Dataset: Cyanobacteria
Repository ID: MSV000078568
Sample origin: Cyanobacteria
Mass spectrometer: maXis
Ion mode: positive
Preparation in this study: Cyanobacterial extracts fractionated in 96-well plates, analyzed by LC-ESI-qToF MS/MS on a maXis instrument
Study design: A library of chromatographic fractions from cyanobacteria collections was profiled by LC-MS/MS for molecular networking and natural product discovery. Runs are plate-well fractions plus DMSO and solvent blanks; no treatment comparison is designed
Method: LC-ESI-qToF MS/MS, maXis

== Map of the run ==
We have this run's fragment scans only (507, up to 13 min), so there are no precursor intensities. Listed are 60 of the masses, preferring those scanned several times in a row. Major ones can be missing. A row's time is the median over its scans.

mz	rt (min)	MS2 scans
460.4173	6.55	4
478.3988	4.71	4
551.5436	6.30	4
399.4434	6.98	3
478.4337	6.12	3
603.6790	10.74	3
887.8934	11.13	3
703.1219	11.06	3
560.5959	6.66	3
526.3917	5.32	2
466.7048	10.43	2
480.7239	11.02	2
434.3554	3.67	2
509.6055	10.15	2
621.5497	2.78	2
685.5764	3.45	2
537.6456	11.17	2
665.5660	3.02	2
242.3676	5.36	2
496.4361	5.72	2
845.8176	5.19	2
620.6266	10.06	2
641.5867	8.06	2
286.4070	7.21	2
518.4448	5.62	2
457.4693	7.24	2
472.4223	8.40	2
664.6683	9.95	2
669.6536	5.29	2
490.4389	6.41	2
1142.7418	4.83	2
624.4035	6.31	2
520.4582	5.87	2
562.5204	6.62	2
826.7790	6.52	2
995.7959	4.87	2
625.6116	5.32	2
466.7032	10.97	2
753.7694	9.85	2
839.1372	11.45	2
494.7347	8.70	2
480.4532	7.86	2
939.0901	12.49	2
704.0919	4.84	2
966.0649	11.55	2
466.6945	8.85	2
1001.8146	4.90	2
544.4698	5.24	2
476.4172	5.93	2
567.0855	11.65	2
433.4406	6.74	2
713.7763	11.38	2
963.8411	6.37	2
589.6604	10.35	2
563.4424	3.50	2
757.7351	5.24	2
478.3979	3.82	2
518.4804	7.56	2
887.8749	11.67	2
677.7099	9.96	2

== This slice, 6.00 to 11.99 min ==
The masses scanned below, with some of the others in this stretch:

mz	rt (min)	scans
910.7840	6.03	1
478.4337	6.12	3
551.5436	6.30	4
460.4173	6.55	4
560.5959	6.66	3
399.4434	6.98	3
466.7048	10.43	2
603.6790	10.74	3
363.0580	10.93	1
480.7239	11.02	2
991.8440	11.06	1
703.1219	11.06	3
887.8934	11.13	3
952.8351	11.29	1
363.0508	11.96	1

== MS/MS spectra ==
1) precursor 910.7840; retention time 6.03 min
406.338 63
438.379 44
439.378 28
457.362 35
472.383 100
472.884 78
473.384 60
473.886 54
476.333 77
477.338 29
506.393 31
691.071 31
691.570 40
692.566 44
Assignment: Ion formula probably C58H104NO6+.

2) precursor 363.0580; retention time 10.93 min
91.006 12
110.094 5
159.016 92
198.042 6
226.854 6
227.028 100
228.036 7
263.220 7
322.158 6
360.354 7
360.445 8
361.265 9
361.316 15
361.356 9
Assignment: Reads as inorganic or metal-containing ion. This scan alone may not settle the call.

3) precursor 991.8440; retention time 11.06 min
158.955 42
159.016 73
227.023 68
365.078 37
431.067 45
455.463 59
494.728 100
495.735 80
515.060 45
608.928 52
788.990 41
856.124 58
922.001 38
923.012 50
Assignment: Ion formula probably C63H111N2O6+. This ion alone may not settle the call.

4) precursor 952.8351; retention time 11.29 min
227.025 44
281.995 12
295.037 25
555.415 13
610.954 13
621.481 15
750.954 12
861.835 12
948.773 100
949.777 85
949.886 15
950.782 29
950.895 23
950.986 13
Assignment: Ion formula probably C61H110NO6+. Some main peaks are unassigned, so the spectrum may be mixed.

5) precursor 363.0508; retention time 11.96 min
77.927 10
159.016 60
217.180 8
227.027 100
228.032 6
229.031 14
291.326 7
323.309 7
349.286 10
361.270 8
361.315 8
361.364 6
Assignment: Reads as inorganic or metal-containing ion. This scan alone may not settle the call.

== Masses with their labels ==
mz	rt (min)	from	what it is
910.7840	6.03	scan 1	tentatively C58H104NO6+
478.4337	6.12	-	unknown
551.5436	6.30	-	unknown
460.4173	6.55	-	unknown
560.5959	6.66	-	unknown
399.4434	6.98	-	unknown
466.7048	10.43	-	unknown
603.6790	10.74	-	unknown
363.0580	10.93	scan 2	probably an inorganic or metal-containing ion
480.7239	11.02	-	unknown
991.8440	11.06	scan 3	tentatively C63H111N2O6+
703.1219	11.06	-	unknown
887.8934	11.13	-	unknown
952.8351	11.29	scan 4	tentatively C61H110NO6+ (the spectrum may be mixed)
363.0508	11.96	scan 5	probably an inorganic or metal-containing ion